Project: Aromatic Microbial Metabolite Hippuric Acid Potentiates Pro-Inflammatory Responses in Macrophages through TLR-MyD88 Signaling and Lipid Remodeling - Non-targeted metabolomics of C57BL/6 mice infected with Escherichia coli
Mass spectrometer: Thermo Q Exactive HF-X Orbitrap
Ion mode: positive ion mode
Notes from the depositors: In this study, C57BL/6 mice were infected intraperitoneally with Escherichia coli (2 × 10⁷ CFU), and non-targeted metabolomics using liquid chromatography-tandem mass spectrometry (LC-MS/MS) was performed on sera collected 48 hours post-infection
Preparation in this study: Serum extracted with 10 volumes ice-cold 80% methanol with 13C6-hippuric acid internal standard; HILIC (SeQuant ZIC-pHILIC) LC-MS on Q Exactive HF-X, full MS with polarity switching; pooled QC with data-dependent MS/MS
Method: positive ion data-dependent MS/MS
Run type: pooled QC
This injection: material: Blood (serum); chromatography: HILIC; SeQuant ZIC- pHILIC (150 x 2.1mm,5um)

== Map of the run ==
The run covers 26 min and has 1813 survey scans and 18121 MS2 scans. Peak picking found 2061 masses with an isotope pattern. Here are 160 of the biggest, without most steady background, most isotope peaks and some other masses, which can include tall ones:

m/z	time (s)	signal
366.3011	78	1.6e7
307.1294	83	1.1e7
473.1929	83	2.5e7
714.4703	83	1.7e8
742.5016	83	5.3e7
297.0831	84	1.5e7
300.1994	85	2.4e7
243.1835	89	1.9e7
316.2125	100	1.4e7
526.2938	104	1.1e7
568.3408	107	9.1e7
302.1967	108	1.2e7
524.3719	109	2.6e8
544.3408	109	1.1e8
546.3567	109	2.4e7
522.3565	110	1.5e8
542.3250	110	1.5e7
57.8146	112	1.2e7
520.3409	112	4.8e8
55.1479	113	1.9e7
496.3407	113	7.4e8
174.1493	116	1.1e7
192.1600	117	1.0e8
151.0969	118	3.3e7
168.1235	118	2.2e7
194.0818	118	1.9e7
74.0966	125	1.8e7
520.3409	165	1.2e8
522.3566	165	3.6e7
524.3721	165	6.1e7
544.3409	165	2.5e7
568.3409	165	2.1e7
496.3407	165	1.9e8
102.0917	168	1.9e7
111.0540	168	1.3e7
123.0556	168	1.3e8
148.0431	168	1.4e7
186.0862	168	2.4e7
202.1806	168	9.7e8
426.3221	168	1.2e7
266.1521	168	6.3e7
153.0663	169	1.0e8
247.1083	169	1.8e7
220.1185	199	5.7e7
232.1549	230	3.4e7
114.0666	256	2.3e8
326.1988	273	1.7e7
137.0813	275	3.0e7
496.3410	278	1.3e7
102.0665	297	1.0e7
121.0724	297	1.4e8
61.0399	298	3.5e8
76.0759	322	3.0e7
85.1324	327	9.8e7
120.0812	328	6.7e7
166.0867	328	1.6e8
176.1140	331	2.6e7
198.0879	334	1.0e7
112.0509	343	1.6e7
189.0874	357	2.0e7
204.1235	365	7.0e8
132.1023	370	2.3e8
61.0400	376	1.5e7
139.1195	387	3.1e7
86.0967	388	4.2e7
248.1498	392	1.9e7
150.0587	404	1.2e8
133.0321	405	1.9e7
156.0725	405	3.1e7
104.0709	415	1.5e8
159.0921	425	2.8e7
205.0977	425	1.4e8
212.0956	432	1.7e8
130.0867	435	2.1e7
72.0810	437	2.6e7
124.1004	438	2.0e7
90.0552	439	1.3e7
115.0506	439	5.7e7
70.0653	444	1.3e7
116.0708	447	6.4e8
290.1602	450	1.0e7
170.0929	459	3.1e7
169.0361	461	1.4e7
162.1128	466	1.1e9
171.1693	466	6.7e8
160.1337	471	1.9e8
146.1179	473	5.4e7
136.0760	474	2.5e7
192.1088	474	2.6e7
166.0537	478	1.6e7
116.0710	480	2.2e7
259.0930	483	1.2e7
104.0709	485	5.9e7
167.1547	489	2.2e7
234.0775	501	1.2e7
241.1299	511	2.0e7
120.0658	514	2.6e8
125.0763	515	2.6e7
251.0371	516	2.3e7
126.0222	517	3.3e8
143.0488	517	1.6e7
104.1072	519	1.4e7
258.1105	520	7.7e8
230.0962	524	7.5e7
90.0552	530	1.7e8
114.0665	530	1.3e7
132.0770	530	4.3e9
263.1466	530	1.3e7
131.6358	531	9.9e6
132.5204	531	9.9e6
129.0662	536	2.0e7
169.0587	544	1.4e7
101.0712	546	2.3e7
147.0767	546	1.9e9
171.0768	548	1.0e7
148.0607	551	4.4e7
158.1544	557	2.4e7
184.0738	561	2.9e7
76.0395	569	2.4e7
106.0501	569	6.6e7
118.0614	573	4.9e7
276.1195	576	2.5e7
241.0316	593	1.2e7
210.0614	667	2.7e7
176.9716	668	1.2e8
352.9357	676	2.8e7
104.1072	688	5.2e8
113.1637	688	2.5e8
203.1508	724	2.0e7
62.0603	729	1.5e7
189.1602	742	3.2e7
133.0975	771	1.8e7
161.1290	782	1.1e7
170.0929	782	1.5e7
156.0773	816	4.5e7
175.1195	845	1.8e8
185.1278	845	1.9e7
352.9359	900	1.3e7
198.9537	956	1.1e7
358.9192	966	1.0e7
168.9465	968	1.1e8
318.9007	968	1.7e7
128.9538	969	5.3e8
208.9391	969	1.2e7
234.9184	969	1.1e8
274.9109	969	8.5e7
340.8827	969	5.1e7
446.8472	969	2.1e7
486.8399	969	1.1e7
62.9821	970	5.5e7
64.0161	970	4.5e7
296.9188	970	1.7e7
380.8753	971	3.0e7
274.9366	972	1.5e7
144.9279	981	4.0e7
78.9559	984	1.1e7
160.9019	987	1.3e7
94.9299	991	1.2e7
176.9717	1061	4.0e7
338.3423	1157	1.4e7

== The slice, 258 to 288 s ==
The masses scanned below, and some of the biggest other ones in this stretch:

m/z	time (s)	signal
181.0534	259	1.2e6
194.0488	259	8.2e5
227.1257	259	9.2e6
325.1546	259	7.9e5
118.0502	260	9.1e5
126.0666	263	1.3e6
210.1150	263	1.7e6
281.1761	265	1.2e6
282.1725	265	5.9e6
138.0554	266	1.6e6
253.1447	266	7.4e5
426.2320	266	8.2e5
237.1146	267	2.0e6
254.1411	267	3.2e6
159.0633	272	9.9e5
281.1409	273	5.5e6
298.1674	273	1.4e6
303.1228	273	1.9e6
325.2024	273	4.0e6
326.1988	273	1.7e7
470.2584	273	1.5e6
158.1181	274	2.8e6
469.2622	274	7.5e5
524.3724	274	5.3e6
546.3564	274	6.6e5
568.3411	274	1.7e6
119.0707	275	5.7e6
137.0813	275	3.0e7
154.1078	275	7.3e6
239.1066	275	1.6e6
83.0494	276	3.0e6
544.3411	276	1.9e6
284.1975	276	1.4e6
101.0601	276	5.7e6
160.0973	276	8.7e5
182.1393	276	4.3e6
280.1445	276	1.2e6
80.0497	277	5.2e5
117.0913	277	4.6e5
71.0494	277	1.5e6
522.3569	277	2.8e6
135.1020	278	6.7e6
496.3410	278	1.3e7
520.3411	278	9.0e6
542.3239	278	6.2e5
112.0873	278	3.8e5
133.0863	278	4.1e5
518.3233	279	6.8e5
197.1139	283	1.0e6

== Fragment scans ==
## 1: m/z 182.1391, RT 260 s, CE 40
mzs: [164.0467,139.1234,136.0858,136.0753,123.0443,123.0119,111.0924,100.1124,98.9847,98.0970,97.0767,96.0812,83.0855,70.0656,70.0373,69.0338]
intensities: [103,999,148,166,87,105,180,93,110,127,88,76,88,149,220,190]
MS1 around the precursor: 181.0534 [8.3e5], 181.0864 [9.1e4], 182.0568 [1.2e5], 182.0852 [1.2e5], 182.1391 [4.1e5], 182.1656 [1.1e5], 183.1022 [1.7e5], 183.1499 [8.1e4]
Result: Fragments with one fitting formula: 139.1234 C8H15N2+, 111.0924 C6H11N2+, 97.0767 C5H9N2+. The spectrum may be mixed.

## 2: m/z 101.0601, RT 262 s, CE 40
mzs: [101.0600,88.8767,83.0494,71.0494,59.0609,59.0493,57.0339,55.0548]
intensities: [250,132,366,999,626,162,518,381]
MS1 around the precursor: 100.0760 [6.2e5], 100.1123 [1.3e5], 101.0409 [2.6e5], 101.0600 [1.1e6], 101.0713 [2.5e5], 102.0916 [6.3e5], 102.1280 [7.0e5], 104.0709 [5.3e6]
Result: Fragment formulas: 71.0494 C4H7O+, 57.0339 C3H5O+. Ion formula C5H9O2+; adduct and structure open. May be an in-source fragment.

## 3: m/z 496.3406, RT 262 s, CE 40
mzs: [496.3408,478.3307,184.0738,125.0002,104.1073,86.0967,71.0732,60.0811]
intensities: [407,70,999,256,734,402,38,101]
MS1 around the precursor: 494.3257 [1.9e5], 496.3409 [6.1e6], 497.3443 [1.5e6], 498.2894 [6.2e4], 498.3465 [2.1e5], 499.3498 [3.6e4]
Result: Peaks explained: 478.3307 C24H49NO6P+, 184.0738 C5H15NO4P+, 125.0002 C2H6O4P+, 104.1073 C5H14NO+, 86.0967 C5H12N+, 60.0811 C3H10N+. [M+H]+ of LPC 16:0, C24H50NO7P (rule-based lipid annotation).

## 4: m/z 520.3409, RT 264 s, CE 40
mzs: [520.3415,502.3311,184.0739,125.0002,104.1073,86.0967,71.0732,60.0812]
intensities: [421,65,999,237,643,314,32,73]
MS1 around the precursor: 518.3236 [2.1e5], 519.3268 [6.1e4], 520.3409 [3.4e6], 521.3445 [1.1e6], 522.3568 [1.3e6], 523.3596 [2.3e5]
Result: Assigned product ions: 184.0739 C5H15NO4P+, 104.1073 C5H14NO+, 86.0967 C5H12N+. Level 3: LPC 18:2 | C26H50NO7P | [M+H]+.

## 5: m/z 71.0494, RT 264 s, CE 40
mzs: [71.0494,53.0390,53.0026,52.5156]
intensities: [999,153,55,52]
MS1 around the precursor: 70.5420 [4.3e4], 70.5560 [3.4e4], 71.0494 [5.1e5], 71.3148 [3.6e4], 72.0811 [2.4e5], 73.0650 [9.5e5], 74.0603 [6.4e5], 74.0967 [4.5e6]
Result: Neutral losses: H2O to 53.0390. C4H7O+; most likely C4H6O as [M+H]+. No structure assigned.
Ranked candidates for C4H6O [M+H]+:
Methyl vinyl ketone, C=CC(C)=O, p=0.15
Methacrolein, C=C(C)C=O, p=0.06
none of these, p=0.79

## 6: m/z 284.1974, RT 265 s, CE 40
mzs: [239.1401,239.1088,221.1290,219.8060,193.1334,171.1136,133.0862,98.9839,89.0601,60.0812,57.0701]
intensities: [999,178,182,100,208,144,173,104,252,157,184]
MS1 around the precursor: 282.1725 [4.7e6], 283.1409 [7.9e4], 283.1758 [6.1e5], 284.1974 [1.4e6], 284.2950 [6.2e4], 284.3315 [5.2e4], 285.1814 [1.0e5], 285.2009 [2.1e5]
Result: Assigned ions: 239.1401 C12H19N2O3+, 221.1290 C12H17N2O2+, 193.1334 C11H17N2O+, 171.1136 C8H15N2O2+, 60.0812 C3H10N+, 57.0701 C4H9+. Tentative composition C14H26N3O3+.

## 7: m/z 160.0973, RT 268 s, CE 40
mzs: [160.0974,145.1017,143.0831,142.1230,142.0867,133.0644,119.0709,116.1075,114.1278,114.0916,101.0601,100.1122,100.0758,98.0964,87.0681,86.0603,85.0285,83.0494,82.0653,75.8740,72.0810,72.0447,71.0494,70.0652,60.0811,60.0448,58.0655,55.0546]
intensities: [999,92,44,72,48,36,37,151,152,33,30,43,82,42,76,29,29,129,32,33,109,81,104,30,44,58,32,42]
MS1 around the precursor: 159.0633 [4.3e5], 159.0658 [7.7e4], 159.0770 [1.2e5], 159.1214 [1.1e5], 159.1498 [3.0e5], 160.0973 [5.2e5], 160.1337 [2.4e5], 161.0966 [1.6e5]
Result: Neutral losses: H2O to 142.0867, CO2 to 116.1075, CH2O2 to 114.0916, C2H4O2 to 100.0758. Fragments: 116.1075 C6H14NO+, 83.0494 C5H7O+, 72.0810 C4H10N+. C7H14NO3+; most likely C7H13NO3 as [M+H]+. No structure assigned.

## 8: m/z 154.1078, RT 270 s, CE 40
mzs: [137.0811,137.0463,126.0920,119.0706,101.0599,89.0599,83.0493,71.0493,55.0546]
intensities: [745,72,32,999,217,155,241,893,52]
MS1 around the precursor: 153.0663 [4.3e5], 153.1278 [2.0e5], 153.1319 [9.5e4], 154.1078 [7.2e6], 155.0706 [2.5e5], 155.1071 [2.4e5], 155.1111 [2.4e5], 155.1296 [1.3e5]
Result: Neutral losses: NH3 to 137.0811, H2O + NH3 to 119.0706. Assigned ions: 137.0811 C5H13O4+, 119.0706 C5H11O3+, 101.0599 C5H9O2+, 89.0599 C4H9O2+, 83.0493 C5H7O+, 71.0493 C4H7O+. [M+NH4]+ of C5H12O4, probably Pentaerythritol, OCC(CO)(CO)CO.
Ranked candidates for C5H12O4 [M+NH4]+:
Pentaerythritol, OCC(CO)(CO)CO, p=0.74
2-Methylerythritol, CC(O)(CO)C(O)CO, p=0.03
none of these, p=0.23

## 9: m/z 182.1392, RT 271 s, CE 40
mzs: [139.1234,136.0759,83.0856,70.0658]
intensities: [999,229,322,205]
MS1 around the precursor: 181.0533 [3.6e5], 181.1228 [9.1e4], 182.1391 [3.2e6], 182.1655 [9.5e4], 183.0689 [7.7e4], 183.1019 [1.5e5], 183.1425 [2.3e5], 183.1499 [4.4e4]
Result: Peaks explained: 83.0856 C6H11+, 70.0658 C4H8N+. Tentative composition C7H20NO4+.

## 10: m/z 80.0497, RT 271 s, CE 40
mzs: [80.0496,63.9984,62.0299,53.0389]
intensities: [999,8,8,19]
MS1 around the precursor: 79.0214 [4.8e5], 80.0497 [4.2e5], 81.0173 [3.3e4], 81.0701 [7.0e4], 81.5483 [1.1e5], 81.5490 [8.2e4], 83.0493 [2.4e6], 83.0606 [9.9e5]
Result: Ion formula C5H6N+; adduct and structure open.

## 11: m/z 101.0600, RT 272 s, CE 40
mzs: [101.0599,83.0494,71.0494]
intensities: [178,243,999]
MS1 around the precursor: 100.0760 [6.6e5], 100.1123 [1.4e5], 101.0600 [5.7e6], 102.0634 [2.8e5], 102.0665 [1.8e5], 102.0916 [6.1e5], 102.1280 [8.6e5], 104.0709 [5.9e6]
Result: Appears at about the same time as scan 8, and together they fit one molecule, C5H12O4, as [M+NH4]+ there and [M+H-2H2O]+ here. That would make the ion C5H9O2+.

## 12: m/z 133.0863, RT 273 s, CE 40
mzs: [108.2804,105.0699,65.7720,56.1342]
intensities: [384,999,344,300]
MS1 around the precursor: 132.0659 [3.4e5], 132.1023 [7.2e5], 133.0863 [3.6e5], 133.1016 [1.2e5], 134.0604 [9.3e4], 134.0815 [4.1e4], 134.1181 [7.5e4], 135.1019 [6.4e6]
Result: Ion formula C6H13O3+; adduct and structure open. This ion alone may not settle the call. Much of the strong signal is not assigned to this ion.

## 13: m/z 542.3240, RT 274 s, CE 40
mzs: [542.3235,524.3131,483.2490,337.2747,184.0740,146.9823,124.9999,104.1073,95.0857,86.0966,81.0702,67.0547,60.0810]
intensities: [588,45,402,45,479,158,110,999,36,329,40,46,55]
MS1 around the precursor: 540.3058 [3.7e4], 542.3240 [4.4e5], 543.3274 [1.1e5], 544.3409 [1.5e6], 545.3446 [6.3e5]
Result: Appears at about the same time as scan 4, and together they fit one molecule, C26H50NO7P, as [M+H]+ there and [M+Na]+ here. Going by this scan only: Assigned ions: 184.0740 C5H15NO4P+, 104.1073 C5H14NO+, 86.0966 C5H12N+. Probably LPC 20:5, C28H48NO7P, as [M+H]+.

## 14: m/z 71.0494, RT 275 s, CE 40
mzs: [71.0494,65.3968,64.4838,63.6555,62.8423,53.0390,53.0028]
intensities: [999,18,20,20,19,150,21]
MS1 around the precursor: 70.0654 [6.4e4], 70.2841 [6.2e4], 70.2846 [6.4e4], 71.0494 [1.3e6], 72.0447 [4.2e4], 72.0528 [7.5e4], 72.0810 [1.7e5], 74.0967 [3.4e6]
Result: Appears at about the same time as scan 8, whose fragments include this mass, so it may be a piece formed before the scan. From this scan alone: Neutral losses: H2O to 53.0390. Ion formula C4H7O+; adduct and structure open. May be an in-source fragment.

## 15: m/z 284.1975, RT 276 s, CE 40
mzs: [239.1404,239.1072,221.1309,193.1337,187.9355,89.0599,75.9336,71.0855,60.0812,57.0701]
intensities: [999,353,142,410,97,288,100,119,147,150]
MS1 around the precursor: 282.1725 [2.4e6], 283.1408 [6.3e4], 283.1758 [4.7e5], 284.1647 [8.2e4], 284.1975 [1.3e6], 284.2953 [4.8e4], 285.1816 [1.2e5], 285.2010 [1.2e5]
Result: Neutral losses: C2H7N to 239.1404, C3H9NO2 to 193.1337. Peaks explained: 239.1404 C12H19N2O3+, 193.1337 C11H17N2O+, 57.0701 C4H9+. Tentative composition C14H26N3O3+.

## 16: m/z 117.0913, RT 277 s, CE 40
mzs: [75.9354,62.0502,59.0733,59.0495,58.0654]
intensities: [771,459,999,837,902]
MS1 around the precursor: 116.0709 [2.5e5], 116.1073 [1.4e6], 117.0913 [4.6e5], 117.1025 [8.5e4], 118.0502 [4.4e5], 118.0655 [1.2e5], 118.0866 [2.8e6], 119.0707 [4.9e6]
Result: Tentative composition C6H13O2+. May be an in-source fragment. Much of the strong signal is not assigned to this ion.

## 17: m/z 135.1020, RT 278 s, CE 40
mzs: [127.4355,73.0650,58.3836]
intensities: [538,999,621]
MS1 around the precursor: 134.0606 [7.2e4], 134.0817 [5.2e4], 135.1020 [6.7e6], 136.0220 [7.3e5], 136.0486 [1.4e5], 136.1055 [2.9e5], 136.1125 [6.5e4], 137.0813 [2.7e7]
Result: Ion formula C6H15O3+; adduct and structure open. This scan alone may not settle the call. Much of the strong signal is not assigned to this ion.

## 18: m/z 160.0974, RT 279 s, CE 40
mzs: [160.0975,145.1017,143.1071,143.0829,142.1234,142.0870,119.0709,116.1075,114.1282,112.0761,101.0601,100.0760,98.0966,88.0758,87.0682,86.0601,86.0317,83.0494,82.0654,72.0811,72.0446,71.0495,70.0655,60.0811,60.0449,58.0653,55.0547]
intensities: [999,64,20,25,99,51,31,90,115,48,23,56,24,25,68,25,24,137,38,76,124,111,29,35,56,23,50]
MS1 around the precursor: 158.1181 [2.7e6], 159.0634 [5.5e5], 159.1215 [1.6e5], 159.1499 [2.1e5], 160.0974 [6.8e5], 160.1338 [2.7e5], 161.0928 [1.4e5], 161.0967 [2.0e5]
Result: Neutral losses: H2O to 142.0870, CO2 to 116.1075, C2H4O2 to 100.0760. Fragments: 116.1075 C6H14NO+, 83.0494 C5H7O+, 72.0446 C3H6NO+, 71.0495 C4H7O+. C7H14NO3+; most likely C7H13NO3 as [M+H]+. No structure assigned.

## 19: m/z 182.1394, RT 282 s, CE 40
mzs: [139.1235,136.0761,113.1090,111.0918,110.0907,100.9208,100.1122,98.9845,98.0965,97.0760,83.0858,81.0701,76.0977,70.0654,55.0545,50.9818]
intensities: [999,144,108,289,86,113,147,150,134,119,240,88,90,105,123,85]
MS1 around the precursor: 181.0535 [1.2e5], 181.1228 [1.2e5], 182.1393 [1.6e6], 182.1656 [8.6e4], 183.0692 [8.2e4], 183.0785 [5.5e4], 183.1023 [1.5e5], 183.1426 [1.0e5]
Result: Fragments with one fitting formula: 139.1235 C8H15N2+, 111.0918 C6H11N2+, 97.0760 C5H9N2+.

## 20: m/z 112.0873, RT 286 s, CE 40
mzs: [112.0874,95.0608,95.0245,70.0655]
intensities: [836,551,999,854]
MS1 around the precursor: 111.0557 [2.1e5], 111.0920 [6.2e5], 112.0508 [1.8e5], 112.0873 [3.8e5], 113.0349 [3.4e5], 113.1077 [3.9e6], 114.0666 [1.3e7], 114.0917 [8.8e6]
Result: Neutral losses: NH3 to 95.0608. Assigned ions: 95.0608 C5H7N2+, 70.0655 C4H8N+. Ion formula C5H10N3+; adduct and structure open. May be an in-source fragment.

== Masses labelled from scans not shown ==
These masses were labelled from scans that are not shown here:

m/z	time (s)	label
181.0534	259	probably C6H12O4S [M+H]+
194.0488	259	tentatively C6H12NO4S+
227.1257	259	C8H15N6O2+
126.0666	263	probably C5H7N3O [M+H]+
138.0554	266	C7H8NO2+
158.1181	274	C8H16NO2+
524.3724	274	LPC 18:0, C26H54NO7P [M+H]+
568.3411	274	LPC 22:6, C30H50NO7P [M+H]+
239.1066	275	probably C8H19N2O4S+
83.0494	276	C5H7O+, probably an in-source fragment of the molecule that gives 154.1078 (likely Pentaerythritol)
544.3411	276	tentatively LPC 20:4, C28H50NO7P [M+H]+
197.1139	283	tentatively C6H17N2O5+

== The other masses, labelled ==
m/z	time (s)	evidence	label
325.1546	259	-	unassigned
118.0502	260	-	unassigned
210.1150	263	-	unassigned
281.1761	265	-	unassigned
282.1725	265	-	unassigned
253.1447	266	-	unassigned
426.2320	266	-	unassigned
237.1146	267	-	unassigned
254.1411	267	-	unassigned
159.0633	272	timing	probably [M+Na]+ of the molecule that gives 154.1078 (likely Pentaerythritol)
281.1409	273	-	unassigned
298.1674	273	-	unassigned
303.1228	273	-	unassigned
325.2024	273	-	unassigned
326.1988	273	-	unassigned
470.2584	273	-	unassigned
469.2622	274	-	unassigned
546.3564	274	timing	probably [M+Na]+ of the molecule that gives 524.3724 (LPC 18:0)
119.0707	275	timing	probably [M+H-H2O]+ of the molecule that gives 154.1078 (likely Pentaerythritol)
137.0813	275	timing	probably [M+H]+ of the molecule that gives 154.1078 (likely Pentaerythritol)
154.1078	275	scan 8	likely Pentaerythritol, C5H12O4 [M+NH4]+
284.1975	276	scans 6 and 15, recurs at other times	tentatively C14H26N3O3+ (perhaps background, or a peak's tail)
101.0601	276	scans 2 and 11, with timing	probably [M+H-2H2O]+ of the molecule that gives 154.1078 (likely Pentaerythritol)
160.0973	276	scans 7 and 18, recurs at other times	probably C7H13NO3 [M+H]+ (perhaps background, or a peak's tail)
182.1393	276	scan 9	tentatively C7H20NO4+
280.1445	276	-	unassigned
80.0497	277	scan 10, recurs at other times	C5H6N+ (perhaps background, or a peak's tail)
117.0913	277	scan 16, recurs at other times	tentatively C6H13O2+ (the spectrum may be mixed) (perhaps background, or a peak's tail)
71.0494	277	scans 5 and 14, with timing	C4H7O+, probably an in-source fragment of the molecule that gives 154.1078 (likely Pentaerythritol)
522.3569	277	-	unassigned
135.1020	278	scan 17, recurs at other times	probably C6H15O3+ (the spectrum may be mixed) (perhaps background, or a peak's tail)
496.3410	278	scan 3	LPC 16:0, C24H50NO7P [M+H]+
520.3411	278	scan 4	LPC 18:2, C26H50NO7P [M+H]+
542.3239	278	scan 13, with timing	likely LPC 20:5, C28H48NO7P [M+H]+, though it may just be [M+Na]+ of the molecule that gives 520.3411 (LPC 18:2)
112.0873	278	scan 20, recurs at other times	C5H10N3+ (perhaps background, or a peak's tail)
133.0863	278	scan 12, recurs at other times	probably C6H13O3+ (the spectrum may be mixed) (perhaps background, or a peak's tail)
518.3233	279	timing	probably [M+Na]+ of the molecule that gives 496.3410 (LPC 16:0)

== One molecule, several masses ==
- At 274 s, 2 masses probably come from one molecule, LPC 18:0 (C26H54NO7P): 524.3724 [M+H]+ and 546.3564 [M+Na]+.
- At 275 s, 7 masses probably come from one molecule, likely Pentaerythritol (C5H12O4): 154.1078 [M+NH4]+, 137.0813 [M+H]+, 159.0633 [M+Na]+, 119.0707 [M+H-H2O]+, 101.0601 [M+H-2H2O]+, 71.0494 fragment and 83.0494 fragment.
- At 278 s, 2 masses probably come from one molecule, LPC 16:0 (C24H50NO7P): 496.3410 [M+H]+ and 518.3233 [M+Na]+.